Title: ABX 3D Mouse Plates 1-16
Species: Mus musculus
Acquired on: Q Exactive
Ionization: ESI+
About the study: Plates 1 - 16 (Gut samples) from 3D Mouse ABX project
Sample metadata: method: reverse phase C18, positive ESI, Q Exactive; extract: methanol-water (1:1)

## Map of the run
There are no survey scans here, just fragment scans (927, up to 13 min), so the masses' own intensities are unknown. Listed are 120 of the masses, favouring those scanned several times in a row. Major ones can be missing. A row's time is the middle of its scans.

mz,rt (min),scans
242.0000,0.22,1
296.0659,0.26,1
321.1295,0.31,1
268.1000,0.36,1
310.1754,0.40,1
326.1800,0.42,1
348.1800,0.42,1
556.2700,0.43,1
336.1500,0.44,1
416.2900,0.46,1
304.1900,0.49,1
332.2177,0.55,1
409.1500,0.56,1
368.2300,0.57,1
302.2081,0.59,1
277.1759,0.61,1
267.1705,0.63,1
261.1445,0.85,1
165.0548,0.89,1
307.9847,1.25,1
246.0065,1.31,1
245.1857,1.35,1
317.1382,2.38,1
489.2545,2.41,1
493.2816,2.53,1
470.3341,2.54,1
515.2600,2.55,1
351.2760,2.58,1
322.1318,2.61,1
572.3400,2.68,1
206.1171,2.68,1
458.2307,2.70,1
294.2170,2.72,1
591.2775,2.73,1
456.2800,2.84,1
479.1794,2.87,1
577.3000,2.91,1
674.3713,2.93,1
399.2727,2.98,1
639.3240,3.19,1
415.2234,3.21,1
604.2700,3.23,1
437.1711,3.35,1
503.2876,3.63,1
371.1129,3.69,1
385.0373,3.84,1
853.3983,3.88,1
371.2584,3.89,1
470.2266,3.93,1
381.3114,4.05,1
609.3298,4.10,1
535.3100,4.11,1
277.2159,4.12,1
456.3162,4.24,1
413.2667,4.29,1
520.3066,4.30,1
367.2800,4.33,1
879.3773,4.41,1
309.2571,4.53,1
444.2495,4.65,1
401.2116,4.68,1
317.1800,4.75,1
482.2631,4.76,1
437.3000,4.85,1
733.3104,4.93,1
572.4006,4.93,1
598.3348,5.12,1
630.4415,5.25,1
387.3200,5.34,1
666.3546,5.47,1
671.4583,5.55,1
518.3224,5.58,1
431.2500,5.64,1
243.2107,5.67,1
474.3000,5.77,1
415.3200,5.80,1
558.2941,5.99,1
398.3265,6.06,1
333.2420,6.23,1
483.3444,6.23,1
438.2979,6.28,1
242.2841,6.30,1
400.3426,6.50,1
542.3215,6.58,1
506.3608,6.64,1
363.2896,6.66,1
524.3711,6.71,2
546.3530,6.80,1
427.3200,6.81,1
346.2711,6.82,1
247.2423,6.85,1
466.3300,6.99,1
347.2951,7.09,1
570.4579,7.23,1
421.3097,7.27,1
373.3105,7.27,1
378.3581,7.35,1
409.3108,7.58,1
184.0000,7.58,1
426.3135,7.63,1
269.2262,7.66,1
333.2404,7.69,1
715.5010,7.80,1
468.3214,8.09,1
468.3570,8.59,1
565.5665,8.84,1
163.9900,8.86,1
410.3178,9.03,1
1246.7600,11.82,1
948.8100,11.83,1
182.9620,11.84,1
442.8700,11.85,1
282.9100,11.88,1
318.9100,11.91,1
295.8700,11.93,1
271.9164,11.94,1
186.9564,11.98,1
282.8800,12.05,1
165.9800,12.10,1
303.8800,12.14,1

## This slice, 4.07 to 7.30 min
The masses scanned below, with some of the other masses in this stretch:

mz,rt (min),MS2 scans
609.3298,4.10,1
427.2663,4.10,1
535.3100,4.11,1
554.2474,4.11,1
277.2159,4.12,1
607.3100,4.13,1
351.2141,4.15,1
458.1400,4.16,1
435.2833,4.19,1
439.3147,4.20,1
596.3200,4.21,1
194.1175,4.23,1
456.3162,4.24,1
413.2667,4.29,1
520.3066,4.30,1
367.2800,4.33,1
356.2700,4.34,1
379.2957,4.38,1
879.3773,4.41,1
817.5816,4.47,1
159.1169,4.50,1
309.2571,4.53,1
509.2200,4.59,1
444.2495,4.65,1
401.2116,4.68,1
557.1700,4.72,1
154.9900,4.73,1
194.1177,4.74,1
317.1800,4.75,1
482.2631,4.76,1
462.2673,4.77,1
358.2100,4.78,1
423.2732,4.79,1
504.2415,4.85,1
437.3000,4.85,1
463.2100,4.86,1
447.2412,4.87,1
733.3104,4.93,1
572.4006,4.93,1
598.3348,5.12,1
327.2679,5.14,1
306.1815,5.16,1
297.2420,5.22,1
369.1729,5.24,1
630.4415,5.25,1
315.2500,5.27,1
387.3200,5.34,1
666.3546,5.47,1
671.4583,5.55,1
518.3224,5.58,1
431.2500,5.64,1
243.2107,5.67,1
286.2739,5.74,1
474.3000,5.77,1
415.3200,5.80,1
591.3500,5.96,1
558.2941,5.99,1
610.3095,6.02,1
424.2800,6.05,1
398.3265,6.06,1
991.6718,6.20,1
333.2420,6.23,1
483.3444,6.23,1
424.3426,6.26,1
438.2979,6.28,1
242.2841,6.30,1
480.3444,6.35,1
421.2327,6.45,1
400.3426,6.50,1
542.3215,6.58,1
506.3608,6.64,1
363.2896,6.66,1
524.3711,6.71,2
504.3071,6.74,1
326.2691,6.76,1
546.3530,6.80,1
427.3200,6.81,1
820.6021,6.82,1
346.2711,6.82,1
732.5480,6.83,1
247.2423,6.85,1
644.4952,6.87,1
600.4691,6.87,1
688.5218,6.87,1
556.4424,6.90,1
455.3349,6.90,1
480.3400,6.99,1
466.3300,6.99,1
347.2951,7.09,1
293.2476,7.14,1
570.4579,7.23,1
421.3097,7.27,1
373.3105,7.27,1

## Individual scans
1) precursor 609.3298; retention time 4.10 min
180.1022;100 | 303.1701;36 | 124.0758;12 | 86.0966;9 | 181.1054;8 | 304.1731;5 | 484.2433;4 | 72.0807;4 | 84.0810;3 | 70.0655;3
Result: Ion formula probably C33H45N4O7+. (p = 0.52).
Fragment ions: m/z 484.2433 C26H34N3O6+ | m/z 303.1701 C17H23N2O3+ | m/z 180.1022 C10H14NO2+ | m/z 124.0758 C7H10NO+ | m/z 86.0966 C5H12N+

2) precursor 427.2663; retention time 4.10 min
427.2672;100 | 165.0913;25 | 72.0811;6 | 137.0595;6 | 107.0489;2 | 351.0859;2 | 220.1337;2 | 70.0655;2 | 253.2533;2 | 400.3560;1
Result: Fragments with one fitting formula: 72.0811 C4H10N+, 70.0655 C4H8N+.

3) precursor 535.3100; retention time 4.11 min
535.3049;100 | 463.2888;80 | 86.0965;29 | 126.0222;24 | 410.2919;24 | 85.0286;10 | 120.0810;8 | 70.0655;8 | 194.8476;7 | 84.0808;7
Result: Fragments with one fitting formula: 120.0810 C8H10N+, 86.0965 C5H12N+, 85.0286 C4H5O2+, 84.0808 C5H10N+, 70.0655 C4H8N+. Commonly read as 86.0965 (leucine or isoleucine immonium), though other structures fit.

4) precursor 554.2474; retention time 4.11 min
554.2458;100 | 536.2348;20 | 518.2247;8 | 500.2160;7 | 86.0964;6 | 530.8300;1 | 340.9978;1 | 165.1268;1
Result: Formula candidates: C30H34F2N3O5+, score 0.17. Losses from the precursor: 3 H2O to 500.2160. Fragments with one fitting formula: 86.0964 C5H12N+. Commonly read as 86.0964 (leucine or isoleucine immonium), though other structures fit.

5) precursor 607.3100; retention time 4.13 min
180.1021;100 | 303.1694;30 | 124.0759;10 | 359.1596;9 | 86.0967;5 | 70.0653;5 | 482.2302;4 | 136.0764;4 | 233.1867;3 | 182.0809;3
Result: Ion formula probably C33H43N4O7+. (p = 0.72).
Fragment ions: m/z 482.2302 C26H32N3O6+ | m/z 359.1596 C19H23N2O5+ | m/z 303.1694 C17H23N2O3+ | m/z 180.1021 C10H14NO2+ | m/z 136.0764 C8H10NO+ | m/z 124.0759 C7H10NO+ | m/z 86.0967 C5H12N+ | m/z 70.0653 C4H8N+

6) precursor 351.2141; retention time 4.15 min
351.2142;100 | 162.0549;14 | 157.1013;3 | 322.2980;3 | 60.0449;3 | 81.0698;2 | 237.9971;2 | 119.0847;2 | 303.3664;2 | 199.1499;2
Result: Fragments with one fitting formula: 157.1013 C12H13+, 81.0698 C6H9+, 60.0449 C2H6NO+.

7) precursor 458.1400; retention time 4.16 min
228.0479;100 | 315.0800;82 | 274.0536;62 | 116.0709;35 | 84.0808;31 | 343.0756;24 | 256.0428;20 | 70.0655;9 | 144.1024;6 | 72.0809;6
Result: Ion formula probably C22H24N3O6S+. (p = 0.65).
Fragment ions: m/z 343.0756 C17H15N2O4S+ | m/z 315.0800 C16H15N2O3S+ | m/z 274.0536 C14H12NO3S+ | m/z 256.0428 C14H10NO2S+ | m/z 228.0479 C13H10NOS+ | m/z 144.1024 C7H14NO2+ | m/z 116.0709 C5H10NO2+ | m/z 84.0808 C5H10N+ | m/z 72.0809 C4H10N+ | m/z 70.0655 C4H8N+
Structure candidates for C22H23N3O6S [M+H]+, most likely first: O=C(NC(CO)C(=O)N1CCCC1C(=O)O)C1CSC(c2ccc3ccccc3c2O)=N1 (in silico): 16% | not listed: 84%

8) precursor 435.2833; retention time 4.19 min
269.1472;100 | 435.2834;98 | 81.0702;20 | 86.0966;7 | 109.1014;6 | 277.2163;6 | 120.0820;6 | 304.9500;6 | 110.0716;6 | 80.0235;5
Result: Fragments with one fitting formula: 109.1014 C8H13+, 86.0966 C5H12N+, 81.0702 C6H9+.

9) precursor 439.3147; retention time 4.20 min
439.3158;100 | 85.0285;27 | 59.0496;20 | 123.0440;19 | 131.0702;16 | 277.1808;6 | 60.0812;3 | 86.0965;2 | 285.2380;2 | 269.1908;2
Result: Fragments with one fitting formula: 86.0965 C5H12N+, 85.0285 C4H5O2+, 60.0812 C3H10N+, 59.0496 C3H7O+. Commonly read as 85.0285 (the acylcarnitine marker), though other structures fit.

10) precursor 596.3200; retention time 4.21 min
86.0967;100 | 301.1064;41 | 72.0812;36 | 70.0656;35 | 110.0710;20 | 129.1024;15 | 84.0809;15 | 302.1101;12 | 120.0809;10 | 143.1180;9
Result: Fragments with one fitting formula: 143.1180 C7H15N2O+, 129.1024 C6H13N2O+, 120.0809 C8H10N+, 110.0710 C5H8N3+, 86.0967 C5H12N+, 84.0809 C5H10N+, 72.0812 C4H10N+, 70.0656 C4H8N+. Commonly read as 110.0710 (histidine immonium), 86.0967 (leucine or isoleucine immonium), 70.0656 (proline immonium), though other structures fit.

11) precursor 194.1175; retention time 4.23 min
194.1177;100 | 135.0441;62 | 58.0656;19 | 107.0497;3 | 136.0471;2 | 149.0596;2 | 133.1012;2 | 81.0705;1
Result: [M]+ of C11H16NO2; best candidate, uncertain: (4-carboxyphenyl)methyl-trimethylazanium, C[N+](C)(C)Cc1ccc(C(=O)O)cc1. (p = 0.58).
Fragment ions: m/z 194.1177 precursor | m/z 135.0441 C8H7O2+ (loss of C3H9N) | m/z 107.0497 C7H7O+ (loss of C4H9NO) | m/z 58.0656 C3H8N+
Structure candidates for C11H16NO2 [M]+, most likely first: (4-carboxyphenyl)methyl-trimethylazanium, C[N+](C)(C)Cc1ccc(C(=O)O)cc1: 58% | (3-carboxyphenyl)methyl-trimethylazanium, C[N+](C)(C)Cc1cccc(C(=O)O)c1: 6% | not listed: 36%

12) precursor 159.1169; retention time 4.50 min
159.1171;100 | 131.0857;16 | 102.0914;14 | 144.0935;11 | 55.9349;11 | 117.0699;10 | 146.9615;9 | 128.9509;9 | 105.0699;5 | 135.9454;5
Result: Composition C12H15+; not identified further. A better scan would help confirm this.

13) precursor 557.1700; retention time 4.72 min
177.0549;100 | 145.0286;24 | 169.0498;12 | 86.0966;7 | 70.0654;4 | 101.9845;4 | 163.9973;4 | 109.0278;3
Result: Formula candidates: C34H25N2O6+, score 0.14. Fragments with one fitting formula: 86.0966 C5H12N+.

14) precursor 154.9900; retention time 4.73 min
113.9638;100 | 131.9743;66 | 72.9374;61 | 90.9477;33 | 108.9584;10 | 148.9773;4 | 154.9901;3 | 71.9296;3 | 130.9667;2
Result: Likely inorganic or metal-containing ion. (p = 0.80)

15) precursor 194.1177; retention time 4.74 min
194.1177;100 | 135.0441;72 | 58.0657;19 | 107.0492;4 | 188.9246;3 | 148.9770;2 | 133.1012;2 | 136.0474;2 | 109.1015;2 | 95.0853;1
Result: [M]+ of C11H16NO2; best candidate, uncertain: (4-carboxyphenyl)methyl-trimethylazanium, C[N+](C)(C)Cc1ccc(C(=O)O)cc1. (p = 0.57).
Fragment ions: m/z 194.1177 precursor | m/z 135.0441 C8H7O2+ (loss of C3H9N) | m/z 107.0492 C7H7O+ (loss of C4H9NO) | m/z 58.0657 C3H8N+
Structure candidates for C11H16NO2 [M]+, most likely first: (4-carboxyphenyl)methyl-trimethylazanium, C[N+](C)(C)Cc1ccc(C(=O)O)cc1: 57% | (3-carboxyphenyl)methyl-trimethylazanium, C[N+](C)(C)Cc1cccc(C(=O)O)c1: 6% | not listed: 37%

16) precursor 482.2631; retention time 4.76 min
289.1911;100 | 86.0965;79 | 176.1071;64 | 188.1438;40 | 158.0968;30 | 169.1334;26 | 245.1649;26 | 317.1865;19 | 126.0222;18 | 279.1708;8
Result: Fragments with one fitting formula: 158.0968 C11H12N+, 86.0965 C5H12N+. Commonly read as 86.0965 (leucine or isoleucine immonium), though other structures fit.

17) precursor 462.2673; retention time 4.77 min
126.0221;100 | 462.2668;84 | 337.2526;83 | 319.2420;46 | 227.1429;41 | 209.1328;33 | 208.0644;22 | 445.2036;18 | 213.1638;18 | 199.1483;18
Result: Ion formula probably C26H40NO4S+. (p = 0.64).
Fragment ions: m/z 462.2668 precursor | m/z 337.2526 C24H33O+ | m/z 319.2420 C24H31+ | m/z 227.1429 C16H19O+ | m/z 213.1638 C16H21+ | m/z 209.1328 C16H17+ | m/z 208.0644 C7H14NO4S+ | m/z 199.1483 C15H19+ | m/z 126.0221 C2H8NO3S+

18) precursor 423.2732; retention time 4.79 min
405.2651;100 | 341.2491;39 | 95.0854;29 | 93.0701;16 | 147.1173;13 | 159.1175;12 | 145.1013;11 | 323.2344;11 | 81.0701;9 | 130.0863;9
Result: Ion formula probably C24H39O6+. A better scan would help confirm this. (p = 0.67).
Fragment ions: m/z 405.2651 C24H37O5+ (loss of H2O) | m/z 341.2491 C23H33O2+ | m/z 159.1175 C12H15+ | m/z 147.1173 C11H15+ | m/z 145.1013 C11H13+ | m/z 95.0854 C7H11+ | m/z 93.0701 C7H9+ | m/z 81.0701 C6H9+

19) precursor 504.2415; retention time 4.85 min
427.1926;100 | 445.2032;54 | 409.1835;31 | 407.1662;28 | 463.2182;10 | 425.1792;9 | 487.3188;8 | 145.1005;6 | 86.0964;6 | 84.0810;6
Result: Fragments with one fitting formula: 86.0964 C5H12N+, 84.0810 C5H10N+.

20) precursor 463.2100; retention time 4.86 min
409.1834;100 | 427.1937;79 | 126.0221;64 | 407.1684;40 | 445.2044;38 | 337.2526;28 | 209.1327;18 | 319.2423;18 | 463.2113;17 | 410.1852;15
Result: No confident match or formula.

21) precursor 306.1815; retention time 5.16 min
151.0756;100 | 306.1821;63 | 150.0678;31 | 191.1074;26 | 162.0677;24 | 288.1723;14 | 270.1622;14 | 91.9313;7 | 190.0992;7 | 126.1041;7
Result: C16H24N3O3+ fits the precursor's mass; [M+H]+ of C16H23N3O3. Structure not assigned.
Fragment ions: m/z 306.1821 precursor | m/z 288.1723 C16H22N3O2+ (loss of H2O) | m/z 191.1074 C12H15O2+ | m/z 162.0677 C10H10O2+• | m/z 151.0756 C9H11O2+ | m/z 150.0678 C9H10O2+•

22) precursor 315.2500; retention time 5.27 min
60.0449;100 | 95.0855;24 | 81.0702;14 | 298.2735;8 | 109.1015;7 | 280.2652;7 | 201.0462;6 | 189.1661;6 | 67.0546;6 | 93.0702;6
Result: Fragments with one fitting formula: 109.1015 C8H13+, 95.0855 C7H11+, 93.0702 C7H9+, 81.0702 C6H9+, 67.0546 C5H7+, 60.0449 C2H6NO+.

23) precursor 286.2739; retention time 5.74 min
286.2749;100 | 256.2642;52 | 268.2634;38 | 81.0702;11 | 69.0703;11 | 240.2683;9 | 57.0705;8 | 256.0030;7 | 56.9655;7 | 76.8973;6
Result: Composition C17H36NO2+; not identified further. (p = 1.00).
Fragment ions: m/z 286.2749 precursor | m/z 268.2634 C17H34NO+ (loss of H2O) | m/z 256.2642 C16H34NO+ (loss of CH2O) | m/z 240.2683 C16H34N+ (loss of CH2O2) | m/z 81.0702 C6H9+ | m/z 69.0703 C5H9+ | m/z 57.0705 C4H9+
Structure candidates for C17H35NO2 [M+H]+, most likely first: 3-dehydro-15-methylhexadecasphinganine, CC(C)CCCCCCCCCCCC(=O)C(N)CO: 14% | 2-amino-1-hydroxyheptadecan-3-one, CCCCCCCCCCCCCCC(=O)C(N)CO: 4% | not listed: 82%

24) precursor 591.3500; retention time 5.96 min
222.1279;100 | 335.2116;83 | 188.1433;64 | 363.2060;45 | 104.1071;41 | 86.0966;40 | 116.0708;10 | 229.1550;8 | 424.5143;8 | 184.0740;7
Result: Fragments with one fitting formula: 116.0708 C5H10NO2+, 104.1071 C5H14NO+, 86.0966 C5H12N+. Commonly read as 104.1071 (choline), though other structures fit.

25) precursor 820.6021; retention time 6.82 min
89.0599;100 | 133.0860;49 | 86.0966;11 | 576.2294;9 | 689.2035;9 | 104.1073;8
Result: Ion formula probably C40H86NO15+. (p = 0.65).
Fragment ions: m/z 133.0860 C6H13O3+ | m/z 89.0599 C4H9O2+
Structure candidates for C40H82O15 [M+NH4]+, most likely first: CCCCCCCCCCCCOCCOCCOCCOCCOCCOCCOCCOCCOCCOCCOCCOCCOCCOCCO: 36% | not listed: 64%

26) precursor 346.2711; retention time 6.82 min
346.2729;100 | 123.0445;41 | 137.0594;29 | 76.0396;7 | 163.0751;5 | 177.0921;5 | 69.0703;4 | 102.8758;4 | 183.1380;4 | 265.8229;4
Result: A weak lead: NAE 18:2, C20H37NO2, [M+Na]+. This ion alone may not settle the call. (p = 0.53).
Fragment ions: m/z 346.2729 precursor | m/z 183.1380 C11H19O2+ | m/z 137.0594 C8H9O2+ | m/z 123.0445 C7H7O2+ | m/z 76.0396 C2H6NO2+ | m/z 69.0703 C5H9+

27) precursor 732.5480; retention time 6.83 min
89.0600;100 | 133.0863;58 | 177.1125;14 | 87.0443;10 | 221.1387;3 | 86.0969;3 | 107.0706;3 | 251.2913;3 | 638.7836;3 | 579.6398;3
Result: Tentatively CCCCCCCCCCCCOCCOCCOCCOCCOCCOCCOCCOCCOCCOCCOCCOCCO or a related isomer (C36H74O13, [M+NH4]+). (p = 0.58).
Fragment ions: m/z 177.1125 C8H17O4+ | m/z 133.0863 C6H13O3+ | m/z 89.0600 C4H9O2+ | m/z 87.0443 C4H7O2+

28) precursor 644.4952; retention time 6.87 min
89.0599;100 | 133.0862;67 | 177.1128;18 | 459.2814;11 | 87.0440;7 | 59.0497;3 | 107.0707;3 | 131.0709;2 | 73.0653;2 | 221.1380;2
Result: Likely formula C32H66O11 ([M+NH4]+, ion C32H70NO11+). (p = 0.90).
Fragment ions: m/z 459.2814 C20H43O11+ | m/z 177.1128 C8H17O4+ | m/z 133.0862 C6H13O3+ | m/z 89.0599 C4H9O2+ | m/z 87.0440 C4H7O2+
Structure candidates for C32H66O11 [M+NH4]+, most likely first: CCCCCCCCCCCCOCCOCCOCCOCCOCCOCCOCCOCCOCCOCCO: 37% | CC(C)CC(C)CC(CC(C)C)OCCOCCOCCOCCOCCOCCOCCOCCOCCOCCO: 6% | CCCCCCCCCCC(C)OCCOCCOCCOCCOCCOCCOCCOCCOCCOCCO (in silico): 4% | not listed: 53%

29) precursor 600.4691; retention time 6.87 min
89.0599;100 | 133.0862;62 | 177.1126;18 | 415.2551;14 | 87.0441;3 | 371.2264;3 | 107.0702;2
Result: [M+NH4]+ of C30H62O10; probably Polidocanol, CCCCCCCCCCCCOCCOCCOCCOCCOCCOCCOCCOCCOCCO or a near isomer. (p = 0.86).
Fragment ions: m/z 415.2551 C18H39O10+ | m/z 177.1126 C8H17O4+ | m/z 133.0862 C6H13O3+ | m/z 89.0599 C4H9O2+

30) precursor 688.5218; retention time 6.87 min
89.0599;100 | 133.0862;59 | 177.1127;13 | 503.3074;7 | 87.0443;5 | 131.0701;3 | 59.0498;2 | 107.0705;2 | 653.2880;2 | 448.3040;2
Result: Likely formula C34H70O12 ([M+NH4]+, ion C34H74NO12+). (p = 0.88).
Fragment ions: m/z 503.3074 C22H47O12+ | m/z 177.1127 C8H17O4+ | m/z 133.0862 C6H13O3+ | m/z 89.0599 C4H9O2+ | m/z 87.0443 C4H7O2+
Structure candidates for C34H70O12 [M+NH4]+, most likely first: CCCCCCCCCCCCOCCOCCOCCOCCOCCOCCOCCOCCOCCOCCOCCO: 36% | CCCCCCCCCCC(C)OCCOCCOCCOCCOCCOCCOCCOCCOCCOCCOCCO (in silico): 4% | not listed: 60%

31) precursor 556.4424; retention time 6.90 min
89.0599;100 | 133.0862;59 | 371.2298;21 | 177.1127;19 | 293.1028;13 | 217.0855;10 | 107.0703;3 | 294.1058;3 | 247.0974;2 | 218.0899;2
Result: Tentatively Octaethylene glycol monododecyl ether, CCCCCCCCCCCCOCCOCCOCCOCCOCCOCCOCCOCCO or a related isomer (C28H58O9, [M+NH4]+). (p = 0.70).
Fragment ions: m/z 371.2298 C16H35O9+ | m/z 177.1127 C8H17O4+ | m/z 133.0862 C6H13O3+ | m/z 89.0599 C4H9O2+

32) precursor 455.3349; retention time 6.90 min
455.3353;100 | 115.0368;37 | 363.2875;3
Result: Likely formula C24H48O6 ([M+Na]+, ion C24H48NaO6+). (p = 1.00).
Fragment ions: m/z 455.3353 precursor | m/z 363.2875 C21H40NaO3+ (loss of C3H8O3) | m/z 115.0368 C3H8NaO3+

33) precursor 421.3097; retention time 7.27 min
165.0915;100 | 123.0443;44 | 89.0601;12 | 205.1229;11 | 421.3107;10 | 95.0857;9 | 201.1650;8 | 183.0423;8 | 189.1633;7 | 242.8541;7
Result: Composition C29H41O2+; not identified further. (p = 0.94).
Fragment ions: m/z 421.3107 precursor | m/z 205.1229 C13H17O2+ | m/z 201.1650 C15H21+ | m/z 189.1633 C14H21+ | m/z 165.0915 C10H13O2+ | m/z 123.0443 C7H7O2+ | m/z 95.0857 C7H11+

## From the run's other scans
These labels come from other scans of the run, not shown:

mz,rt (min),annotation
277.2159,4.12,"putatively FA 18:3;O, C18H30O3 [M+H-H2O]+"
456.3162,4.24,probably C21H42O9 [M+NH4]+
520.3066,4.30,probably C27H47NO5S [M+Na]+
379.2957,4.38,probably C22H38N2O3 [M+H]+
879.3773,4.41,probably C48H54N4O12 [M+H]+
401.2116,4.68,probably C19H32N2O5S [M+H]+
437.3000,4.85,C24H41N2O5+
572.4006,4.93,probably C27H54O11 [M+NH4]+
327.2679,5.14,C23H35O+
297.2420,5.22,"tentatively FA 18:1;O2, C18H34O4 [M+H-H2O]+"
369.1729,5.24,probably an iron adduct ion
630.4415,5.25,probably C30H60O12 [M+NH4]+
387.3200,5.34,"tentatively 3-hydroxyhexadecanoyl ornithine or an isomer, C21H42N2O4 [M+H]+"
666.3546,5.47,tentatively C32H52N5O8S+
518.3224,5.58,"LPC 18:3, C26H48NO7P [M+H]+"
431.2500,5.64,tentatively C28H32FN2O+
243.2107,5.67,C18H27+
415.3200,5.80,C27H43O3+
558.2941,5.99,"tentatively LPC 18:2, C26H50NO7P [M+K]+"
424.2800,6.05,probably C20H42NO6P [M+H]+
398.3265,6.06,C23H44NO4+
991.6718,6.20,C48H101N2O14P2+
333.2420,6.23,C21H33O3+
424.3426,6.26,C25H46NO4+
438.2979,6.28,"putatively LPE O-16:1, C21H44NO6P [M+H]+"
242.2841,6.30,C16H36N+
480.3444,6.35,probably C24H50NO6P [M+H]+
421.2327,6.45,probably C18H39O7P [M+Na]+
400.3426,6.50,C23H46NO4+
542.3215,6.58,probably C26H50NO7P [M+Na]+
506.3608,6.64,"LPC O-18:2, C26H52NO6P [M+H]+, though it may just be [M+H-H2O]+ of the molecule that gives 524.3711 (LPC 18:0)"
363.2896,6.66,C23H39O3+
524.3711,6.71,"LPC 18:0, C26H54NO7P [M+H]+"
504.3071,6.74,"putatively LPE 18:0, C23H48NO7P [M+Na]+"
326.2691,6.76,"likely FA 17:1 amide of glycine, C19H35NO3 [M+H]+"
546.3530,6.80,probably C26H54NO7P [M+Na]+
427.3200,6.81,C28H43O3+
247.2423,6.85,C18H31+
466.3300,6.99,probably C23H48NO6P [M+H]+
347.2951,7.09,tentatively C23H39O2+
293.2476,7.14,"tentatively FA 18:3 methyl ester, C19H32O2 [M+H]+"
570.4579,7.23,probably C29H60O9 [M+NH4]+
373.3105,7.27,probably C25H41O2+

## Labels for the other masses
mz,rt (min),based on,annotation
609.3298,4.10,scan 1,tentatively C33H45N4O7+
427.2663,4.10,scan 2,unknown
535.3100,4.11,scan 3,unknown
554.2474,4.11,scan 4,unknown
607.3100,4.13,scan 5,tentatively C33H43N4O7+
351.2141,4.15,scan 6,unknown
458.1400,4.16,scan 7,tentatively C22H24N3O6S+
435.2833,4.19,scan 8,unknown
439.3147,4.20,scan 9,unknown
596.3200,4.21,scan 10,unknown
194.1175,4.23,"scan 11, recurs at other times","tentatively (4-carboxyphenyl)methyl-trimethylazanium, C11H16NO2 [M]+, usually a lab contaminant (perhaps background, or a peak's tail)"
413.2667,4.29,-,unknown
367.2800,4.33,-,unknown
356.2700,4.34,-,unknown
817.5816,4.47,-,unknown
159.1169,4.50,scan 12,probably C12H15+
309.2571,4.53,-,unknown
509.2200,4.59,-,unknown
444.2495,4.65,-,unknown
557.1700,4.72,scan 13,unknown
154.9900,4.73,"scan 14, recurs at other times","probably an inorganic or metal-containing ion (perhaps background, or a peak's tail)"
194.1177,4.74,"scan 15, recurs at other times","tentatively (4-carboxyphenyl)methyl-trimethylazanium, C11H16NO2 [M]+, usually a lab contaminant (perhaps background, or a peak's tail)"
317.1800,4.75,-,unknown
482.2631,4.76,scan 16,unknown
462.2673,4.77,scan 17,tentatively C26H40NO4S+
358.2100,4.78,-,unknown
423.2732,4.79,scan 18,tentatively C24H39O6+
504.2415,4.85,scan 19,unknown
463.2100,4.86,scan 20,unknown
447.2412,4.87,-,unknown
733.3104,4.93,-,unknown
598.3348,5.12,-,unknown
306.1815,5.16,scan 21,probably C16H23N3O3 [M+H]+
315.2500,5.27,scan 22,unknown
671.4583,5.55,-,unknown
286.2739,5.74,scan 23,C17H36NO2+
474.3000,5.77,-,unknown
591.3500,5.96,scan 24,unknown
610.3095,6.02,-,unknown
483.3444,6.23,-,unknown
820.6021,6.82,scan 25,tentatively C40H86NO15+
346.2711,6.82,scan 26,"tentatively NAE 18:2, C20H37NO2 [M+Na]+"
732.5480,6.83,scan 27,"tentatively CCCCCCCCCCCCOCCOCCOCCOCCOCCOCCOCCOCCOCCOCCOCCOCCO or an isomer, C36H74O13 [M+NH4]+, usually a lab contaminant"
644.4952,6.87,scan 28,"probably C32H66O11 [M+NH4]+, in a PEG-type series, so probably a contaminant"
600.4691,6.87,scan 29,"likely Polidocanol or an isomer, C30H62O10 [M+NH4]+, usually a lab contaminant"
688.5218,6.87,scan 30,"probably C34H70O12 [M+NH4]+, in a PEG-type series, so probably a contaminant"
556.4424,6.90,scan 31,"tentatively Octaethylene glycol monododecyl ether or an isomer, C28H58O9 [M+NH4]+, usually a lab contaminant"
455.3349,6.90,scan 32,probably C24H48O6 [M+Na]+
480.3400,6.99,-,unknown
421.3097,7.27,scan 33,C29H41O2+